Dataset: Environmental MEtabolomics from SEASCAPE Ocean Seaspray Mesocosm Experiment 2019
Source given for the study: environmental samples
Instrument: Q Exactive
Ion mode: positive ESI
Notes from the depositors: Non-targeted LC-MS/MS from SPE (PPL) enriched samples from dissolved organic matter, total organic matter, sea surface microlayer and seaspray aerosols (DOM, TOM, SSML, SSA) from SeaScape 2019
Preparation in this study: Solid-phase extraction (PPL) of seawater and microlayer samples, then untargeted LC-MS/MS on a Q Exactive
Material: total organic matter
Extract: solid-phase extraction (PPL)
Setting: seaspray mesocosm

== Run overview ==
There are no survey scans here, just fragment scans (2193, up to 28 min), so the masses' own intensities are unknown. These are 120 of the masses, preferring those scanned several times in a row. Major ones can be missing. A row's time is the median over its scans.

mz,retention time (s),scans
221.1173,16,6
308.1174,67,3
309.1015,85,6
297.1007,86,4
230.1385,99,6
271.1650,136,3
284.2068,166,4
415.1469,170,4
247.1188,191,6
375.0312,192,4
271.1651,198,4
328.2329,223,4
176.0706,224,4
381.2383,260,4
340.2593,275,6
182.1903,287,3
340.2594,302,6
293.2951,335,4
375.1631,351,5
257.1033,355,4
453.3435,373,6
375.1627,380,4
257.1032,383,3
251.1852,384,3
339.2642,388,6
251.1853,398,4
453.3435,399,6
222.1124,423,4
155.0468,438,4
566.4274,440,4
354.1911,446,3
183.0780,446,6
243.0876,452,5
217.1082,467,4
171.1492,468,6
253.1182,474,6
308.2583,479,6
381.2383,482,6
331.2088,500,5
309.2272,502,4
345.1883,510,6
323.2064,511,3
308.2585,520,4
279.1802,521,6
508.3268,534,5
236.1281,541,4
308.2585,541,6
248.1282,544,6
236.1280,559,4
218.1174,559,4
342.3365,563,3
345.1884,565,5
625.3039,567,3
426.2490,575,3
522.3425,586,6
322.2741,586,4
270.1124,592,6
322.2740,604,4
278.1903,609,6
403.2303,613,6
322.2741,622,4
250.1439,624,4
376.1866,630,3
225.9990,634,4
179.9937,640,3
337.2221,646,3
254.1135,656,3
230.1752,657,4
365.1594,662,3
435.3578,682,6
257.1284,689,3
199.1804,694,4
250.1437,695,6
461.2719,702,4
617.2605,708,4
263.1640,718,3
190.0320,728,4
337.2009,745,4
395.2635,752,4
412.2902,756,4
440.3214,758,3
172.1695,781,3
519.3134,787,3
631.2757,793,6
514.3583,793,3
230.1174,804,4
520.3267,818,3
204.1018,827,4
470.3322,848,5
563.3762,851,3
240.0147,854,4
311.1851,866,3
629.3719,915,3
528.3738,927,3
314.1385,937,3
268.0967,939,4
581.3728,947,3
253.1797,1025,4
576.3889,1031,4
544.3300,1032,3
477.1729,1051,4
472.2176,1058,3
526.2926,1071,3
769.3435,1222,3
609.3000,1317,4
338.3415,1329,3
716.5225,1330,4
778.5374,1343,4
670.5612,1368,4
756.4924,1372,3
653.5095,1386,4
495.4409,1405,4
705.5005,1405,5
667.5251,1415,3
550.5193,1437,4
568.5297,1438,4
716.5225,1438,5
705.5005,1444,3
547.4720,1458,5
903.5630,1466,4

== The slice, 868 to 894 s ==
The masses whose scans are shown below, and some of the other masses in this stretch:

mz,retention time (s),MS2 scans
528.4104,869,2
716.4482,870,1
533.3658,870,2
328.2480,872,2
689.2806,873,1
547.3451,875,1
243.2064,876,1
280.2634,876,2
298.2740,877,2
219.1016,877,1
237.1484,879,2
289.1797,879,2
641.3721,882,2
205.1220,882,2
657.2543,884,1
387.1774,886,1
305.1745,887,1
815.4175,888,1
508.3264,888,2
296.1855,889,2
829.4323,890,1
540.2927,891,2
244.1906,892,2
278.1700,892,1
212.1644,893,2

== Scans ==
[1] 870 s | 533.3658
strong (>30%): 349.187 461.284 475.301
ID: Ion formula C26H54NaO9+; adduct and structure open. Another ion of the same compound would help confirm this.

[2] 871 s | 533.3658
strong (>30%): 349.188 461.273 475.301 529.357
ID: Ion formula C26H54NaO9+; adduct and structure open. Another ion of the same compound would help confirm this.

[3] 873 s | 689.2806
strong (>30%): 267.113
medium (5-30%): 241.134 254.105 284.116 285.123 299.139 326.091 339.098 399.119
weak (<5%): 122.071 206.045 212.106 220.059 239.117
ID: Tentative composition C36H41N4O10+. (p = 0.69).
Fragment ions: m/z 206.045 C10H8NO4+; m/z 220.059 C11H10NO4+; m/z 241.134 C15H17N2O+; m/z 254.105 C15H14N2O2+•; m/z 267.113 C16H15N2O2+; m/z 284.116 C16H16N2O3+•; m/z 285.123 C16H17N2O3+; m/z 299.139 C17H19N2O3+; m/z 326.091 C20H12N3O2+; m/z 339.098 C18H15N2O5+; m/z 399.119 C20H19N2O7+

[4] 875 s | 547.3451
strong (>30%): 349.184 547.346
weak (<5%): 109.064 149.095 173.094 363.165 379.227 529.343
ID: Ion C26H52NaO10+, likely [M+Na]+ of C26H52O10; structure open. (p = 0.70).
Fragment ions: m/z 109.064 C7H9O+; m/z 149.095 C10H13O+; m/z 349.184 C14H30NaO8+; m/z 547.346 C26H52NaO10+ (precursor)

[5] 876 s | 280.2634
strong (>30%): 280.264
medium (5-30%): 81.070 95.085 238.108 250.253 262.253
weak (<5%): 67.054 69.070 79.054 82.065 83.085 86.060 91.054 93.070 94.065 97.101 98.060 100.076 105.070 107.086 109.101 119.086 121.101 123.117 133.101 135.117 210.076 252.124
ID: A weak lead: SPB 18:2;O2, C18H35NO2, [M+H-H2O]+. (p = 0.60).
Fragment ions: m/z 67.054 C5H7+; m/z 69.070 C5H9+; m/z 79.054 C6H7+; m/z 81.070 C6H9+; m/z 82.065 C5H8N+; m/z 83.085 C6H11+; m/z 86.060 C4H8NO+; m/z 91.054 C7H7+; m/z 93.070 C7H9+; m/z 94.065 C6H8N+; m/z 95.085 C7H11+; m/z 97.101 C7H13+; m/z 98.060 C5H8NO+; m/z 100.076 C5H10NO+; m/z 105.070 C8H9+; m/z 107.086 C8H11+; m/z 109.101 C8H13+; m/z 119.086 C9H11+; m/z 121.101 C9H13+; m/z 123.117 C9H15+; m/z 133.101 C10H13+; m/z 135.117 C10H15+; m/z 250.253 C17H32N+; m/z 262.253 C18H32N+; m/z 280.264 C18H34NO+ (precursor)

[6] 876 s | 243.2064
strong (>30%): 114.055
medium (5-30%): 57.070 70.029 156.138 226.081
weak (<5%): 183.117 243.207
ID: Tentatively N,N-dibutylmorpholine-4-carboxamide, CCCCN(CCCC)C(=O)N1CCOCC1 (C13H26N2O2, [M+H]+). (p = 0.52). Likely class: Oxazinanes.
Candidates for C13H26N2O2 [M+H]+, with the chance of each: 0.52 N,N-dibutylmorpholine-4-carboxamide, CCCCN(CCCC)C(=O)N1CCOCC1; 0.48 not listed
Fragment ions: m/z 57.070 C4H9+; m/z 70.029 C3H4NO+; m/z 114.055 C5H8NO2+; m/z 156.138 C9H18NO+; m/z 243.207 C13H27N2O2+ (precursor)

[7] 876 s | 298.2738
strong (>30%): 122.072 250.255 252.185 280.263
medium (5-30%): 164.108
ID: Ion C18H36NO2+, likely [M+H]+ of C18H35NO2; structure open.

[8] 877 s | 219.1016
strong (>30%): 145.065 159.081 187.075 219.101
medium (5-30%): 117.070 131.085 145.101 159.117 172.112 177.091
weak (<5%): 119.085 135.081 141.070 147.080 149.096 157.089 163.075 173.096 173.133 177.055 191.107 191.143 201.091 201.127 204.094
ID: Ion formula C13H15O3+; adduct and structure open. (p = 1.00).
Fragment ions: m/z 117.070 C9H9+; m/z 131.085 C10H11+; m/z 135.081 C9H11O+; m/z 145.065 C10H9O+; m/z 145.101 C11H13+; m/z 159.081 C11H11O+; m/z 177.055 C10H9O3+; m/z 177.091 C11H13O2+; m/z 187.075 C12H11O2+; m/z 219.101 C13H15O3+ (precursor)

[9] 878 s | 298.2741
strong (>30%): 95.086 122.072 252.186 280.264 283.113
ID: Ion formula C18H36NO2+; adduct and structure open.

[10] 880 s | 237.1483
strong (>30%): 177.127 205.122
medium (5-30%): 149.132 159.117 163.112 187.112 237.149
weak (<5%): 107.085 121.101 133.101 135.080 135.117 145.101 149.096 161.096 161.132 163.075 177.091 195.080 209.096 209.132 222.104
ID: Ion formula C14H21O3+; adduct and structure open. (p = 1.00).
Fragment ions: m/z 149.096 C10H13O+; m/z 149.132 C11H17+; m/z 159.117 C12H15+; m/z 163.112 C11H15O+; m/z 177.127 C12H17O+; m/z 187.112 C13H15O+; m/z 205.122 C13H17O2+; m/z 237.149 C14H21O3+ (precursor)

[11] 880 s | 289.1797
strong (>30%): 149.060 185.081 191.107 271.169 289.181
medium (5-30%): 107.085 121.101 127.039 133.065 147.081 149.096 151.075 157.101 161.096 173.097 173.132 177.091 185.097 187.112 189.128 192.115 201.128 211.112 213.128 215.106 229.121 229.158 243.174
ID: Ion C18H25O3+, likely [M+H]+ of C18H24O3; structure open. (p = 0.87).
Fragment ions: m/z 107.085 C8H11+; m/z 121.101 C9H13+; m/z 127.039 C6H7O3+; m/z 133.065 C9H9O+; m/z 147.081 C10H11O+; m/z 149.060 C9H9O2+; m/z 149.096 C10H13O+; m/z 151.075 C9H11O2+; m/z 157.101 C12H13+; m/z 161.096 C11H13O+; m/z 173.097 C12H13O+; m/z 173.132 C13H17+; m/z 177.091 C11H13O2+; m/z 185.097 C13H13O+; m/z 187.112 C13H15O+; m/z 189.128 C13H17O+; m/z 191.107 C12H15O2+; m/z 192.115 C12H16O2+•; m/z 201.128 C14H17O+; m/z 211.112 C15H15O+; m/z 213.128 C15H17O+; m/z 215.106 C14H15O2+; m/z 229.158 C16H21O+; m/z 243.174 C17H23O+; m/z 271.169 C18H23O2+; m/z 289.181 C18H25O3+ (precursor)

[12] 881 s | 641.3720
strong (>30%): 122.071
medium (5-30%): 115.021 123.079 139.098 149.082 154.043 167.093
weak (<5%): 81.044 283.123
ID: By mass alone: 167.093 C7H11N4O+, 149.082 C7H9N4+, 139.098 C6H11N4+, 122.071 C6H8N3+. Formula: undetermined. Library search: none.

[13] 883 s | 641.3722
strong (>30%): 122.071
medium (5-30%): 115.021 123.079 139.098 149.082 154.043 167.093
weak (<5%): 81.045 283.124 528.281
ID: By mass alone: 167.093 C7H11N4O+, 149.082 C7H9N4+, 139.098 C6H11N4+, 122.071 C6H8N3+. Formula: undetermined. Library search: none.

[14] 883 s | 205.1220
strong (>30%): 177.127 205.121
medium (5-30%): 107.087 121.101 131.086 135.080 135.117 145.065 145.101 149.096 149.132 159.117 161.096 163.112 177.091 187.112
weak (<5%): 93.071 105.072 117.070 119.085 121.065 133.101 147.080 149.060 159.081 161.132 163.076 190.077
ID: Ion formula C13H17O2+; adduct and structure open. (p = 1.00).
Fragment ions: m/z 119.085 C9H11+; m/z 121.101 C9H13+; m/z 131.086 C10H11+; m/z 135.080 C9H11O+; m/z 135.117 C10H15+; m/z 145.065 C10H9O+; m/z 145.101 C11H13+; m/z 149.096 C10H13O+; m/z 149.132 C11H17+; m/z 159.117 C12H15+; m/z 161.096 C11H13O+; m/z 163.076 C10H11O2+; m/z 163.112 C11H15O+; m/z 177.091 C11H13O2+; m/z 177.127 C12H17O+; m/z 187.112 C13H15O+; m/z 205.121 C13H17O2+ (precursor)

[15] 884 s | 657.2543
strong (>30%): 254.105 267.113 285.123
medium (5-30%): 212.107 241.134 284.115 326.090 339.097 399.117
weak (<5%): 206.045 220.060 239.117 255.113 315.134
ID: Tentative composition C35H37N4O9+. (p = 0.69). Likely class: Tetrapyrroles and derivatives.
Fragment ions: m/z 212.107 C14H14NO+; m/z 239.117 C15H15N2O+; m/z 241.134 C15H17N2O+; m/z 254.105 C15H14N2O2+•; m/z 267.113 C16H15N2O2+; m/z 284.115 C16H16N2O3+•; m/z 285.123 C16H17N2O3+; m/z 339.097 C18H15N2O5+; m/z 399.117 C20H19N2O7+

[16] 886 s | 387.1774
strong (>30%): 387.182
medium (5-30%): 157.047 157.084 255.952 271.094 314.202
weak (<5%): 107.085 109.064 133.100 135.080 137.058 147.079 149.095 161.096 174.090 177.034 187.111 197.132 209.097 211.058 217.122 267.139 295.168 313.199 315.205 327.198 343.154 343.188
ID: Losses from the precursor: CO2 to 343.188. By mass alone: 161.096 C11H13O+, 109.064 C7H9O+. Formula: undetermined. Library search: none.

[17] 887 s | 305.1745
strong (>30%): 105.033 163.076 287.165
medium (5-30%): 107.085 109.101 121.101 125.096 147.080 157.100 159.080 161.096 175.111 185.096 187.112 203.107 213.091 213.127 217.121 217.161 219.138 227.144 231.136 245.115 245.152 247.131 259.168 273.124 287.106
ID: Ion formula C18H25O4+; adduct and structure open. (p = 1.00).
Fragment ions: m/z 105.033 C7H5O+; m/z 107.085 C8H11+; m/z 109.101 C8H13+; m/z 121.101 C9H13+; m/z 125.096 C8H13O+; m/z 147.080 C10H11O+; m/z 157.100 C12H13+; m/z 159.080 C11H11O+; m/z 161.096 C11H13O+; m/z 163.076 C10H11O2+; m/z 175.111 C12H15O+; m/z 185.096 C13H13O+; m/z 187.112 C13H15O+; m/z 203.107 C13H15O2+; m/z 213.127 C15H17O+; m/z 219.138 C14H19O2+; m/z 259.168 C17H23O2+; m/z 287.165 C18H23O3+

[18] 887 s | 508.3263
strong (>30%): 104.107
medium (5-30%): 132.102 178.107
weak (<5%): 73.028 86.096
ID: [M+H]+ of C28H45NO7; probably CCC=CCC=CCC=CCC=CCC=CCC(=O)OCC(O)COC(OCC[N+](C)(C)C)C(=O)[O-] or a near isomer. (p = 0.71).
Fragment ions: m/z 86.096 C5H12N+; m/z 104.107 C5H14NO+; m/z 132.102 C6H14NO2+; m/z 178.107 C7H16NO4+

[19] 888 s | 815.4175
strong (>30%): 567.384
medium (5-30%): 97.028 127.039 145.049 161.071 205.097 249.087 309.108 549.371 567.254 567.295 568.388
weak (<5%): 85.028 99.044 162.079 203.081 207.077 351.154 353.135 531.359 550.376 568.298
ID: By mass alone: 145.049 C6H9O4+, 127.039 C6H7O3+, 97.028 C5H5O2+. Formula: undetermined. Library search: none.

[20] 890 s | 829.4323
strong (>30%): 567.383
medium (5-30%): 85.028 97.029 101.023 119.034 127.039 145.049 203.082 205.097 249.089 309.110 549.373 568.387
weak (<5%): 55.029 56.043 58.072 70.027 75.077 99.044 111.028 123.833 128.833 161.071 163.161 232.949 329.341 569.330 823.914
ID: By mass alone: 145.049 C6H9O4+, 127.039 C6H7O3+, 119.034 C4H7O4+, 101.023 C4H5O3+, 85.028 C4H5O2+. Formula: undetermined. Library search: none.

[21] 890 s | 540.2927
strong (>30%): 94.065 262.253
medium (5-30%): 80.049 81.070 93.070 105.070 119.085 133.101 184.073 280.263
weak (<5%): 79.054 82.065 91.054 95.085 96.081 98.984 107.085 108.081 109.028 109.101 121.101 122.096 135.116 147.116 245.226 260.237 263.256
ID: Tentative composition C24H47NO10P+. (p = 0.78).
Fragment ions: m/z 80.049 C5H6N+; m/z 81.070 C6H9+; m/z 91.054 C7H7+; m/z 93.070 C7H9+; m/z 94.065 C6H8N+; m/z 96.081 C6H10N+; m/z 105.070 C8H9+; m/z 119.085 C9H11+; m/z 133.101 C10H13+; m/z 184.073 C5H15NO4P+; m/z 262.253 C18H32N+; m/z 280.263 C18H34NO+

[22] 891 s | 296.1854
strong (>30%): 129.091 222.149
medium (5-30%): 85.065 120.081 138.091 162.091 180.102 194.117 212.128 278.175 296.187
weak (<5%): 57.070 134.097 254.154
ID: Ion C16H26NO4+, likely [M+H]+ of C16H25NO4; structure open. (p = 0.96).
Fragment ions: m/z 57.070 C4H9+; m/z 85.065 C5H9O+; m/z 120.081 C8H10N+; m/z 129.091 C7H13O2+; m/z 138.091 C8H12NO+; m/z 162.091 C10H12NO+; m/z 180.102 C10H14NO2+; m/z 194.117 C11H16NO2+; m/z 212.128 C11H18NO3+; m/z 222.149 C13H20NO2+; m/z 278.175 C16H24NO3+; m/z 296.187 C16H26NO4+ (precursor)

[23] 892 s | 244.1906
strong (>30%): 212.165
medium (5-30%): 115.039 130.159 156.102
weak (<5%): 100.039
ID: Ion C13H26NO3+, likely [M+H]+ of C13H25NO3; structure open. (p = 0.99). Likely class: Fatty Acyls.
Candidates for C13H25NO3 [M+H]+, with the chance of each: 0.24 methyl 4-[bis(2-methylpropyl)amino]-4-oxobutanoate, COC(=O)CCC(=O)N(CC(C)C)CC(C)C; 0.15 CCCCN(CCCC)C(=O)CCC(=O)OC (in silico); 0.61 not listed
Fragment ions: m/z 100.039 C4H6NO2+; m/z 115.039 C5H7O3+; m/z 130.159 C8H20N+; m/z 156.102 C8H14NO2+; m/z 212.165 C12H22NO2+

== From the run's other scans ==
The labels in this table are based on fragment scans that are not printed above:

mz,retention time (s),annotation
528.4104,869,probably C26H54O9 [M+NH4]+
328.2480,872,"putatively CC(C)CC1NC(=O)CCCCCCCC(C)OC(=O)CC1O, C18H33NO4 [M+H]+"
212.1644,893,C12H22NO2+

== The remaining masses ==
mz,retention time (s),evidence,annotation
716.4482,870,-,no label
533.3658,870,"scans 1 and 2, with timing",probably [M+Na]+ of the molecule that gives 528.4104 (C26H54O9)
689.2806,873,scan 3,tentatively C36H41N4O10+
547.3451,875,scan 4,probably C26H52O10 [M+Na]+
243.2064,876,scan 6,"tentatively N,N-dibutylmorpholine-4-carboxamide, C13H26N2O2 [M+H]+, usually a lab contaminant"
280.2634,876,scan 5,"tentatively SPB 18:2;O2, C18H35NO2 [M+H-H2O]+"
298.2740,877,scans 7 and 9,probably C18H35NO2 [M+H]+
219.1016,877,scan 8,C13H15O3+
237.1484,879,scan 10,C14H21O3+
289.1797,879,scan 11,probably C18H24O3 [M+H]+
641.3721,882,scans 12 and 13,no label
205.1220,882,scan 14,C13H17O2+
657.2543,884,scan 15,tentatively C35H37N4O9+
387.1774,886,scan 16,no label
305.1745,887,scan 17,C18H25O4+
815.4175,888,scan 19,no label
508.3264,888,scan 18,"likely CCC=CCC=CCC=CCC=CCC=CCC(=O)OCC(O)COC(OCC[N+](C)(C)C)C(=O)[O-] or an isomer, C28H45NO7 [M+H]+"
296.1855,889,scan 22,probably C16H25NO4 [M+H]+
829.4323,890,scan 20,no label
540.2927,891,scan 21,tentatively C24H47NO10P+
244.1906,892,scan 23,probably C13H25NO3 [M+H]+
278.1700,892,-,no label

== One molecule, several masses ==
- At 869 s, 2 masses probably come from one molecule, C26H54O9: 528.4104 [M+NH4]+ and 533.3658 [M+Na]+.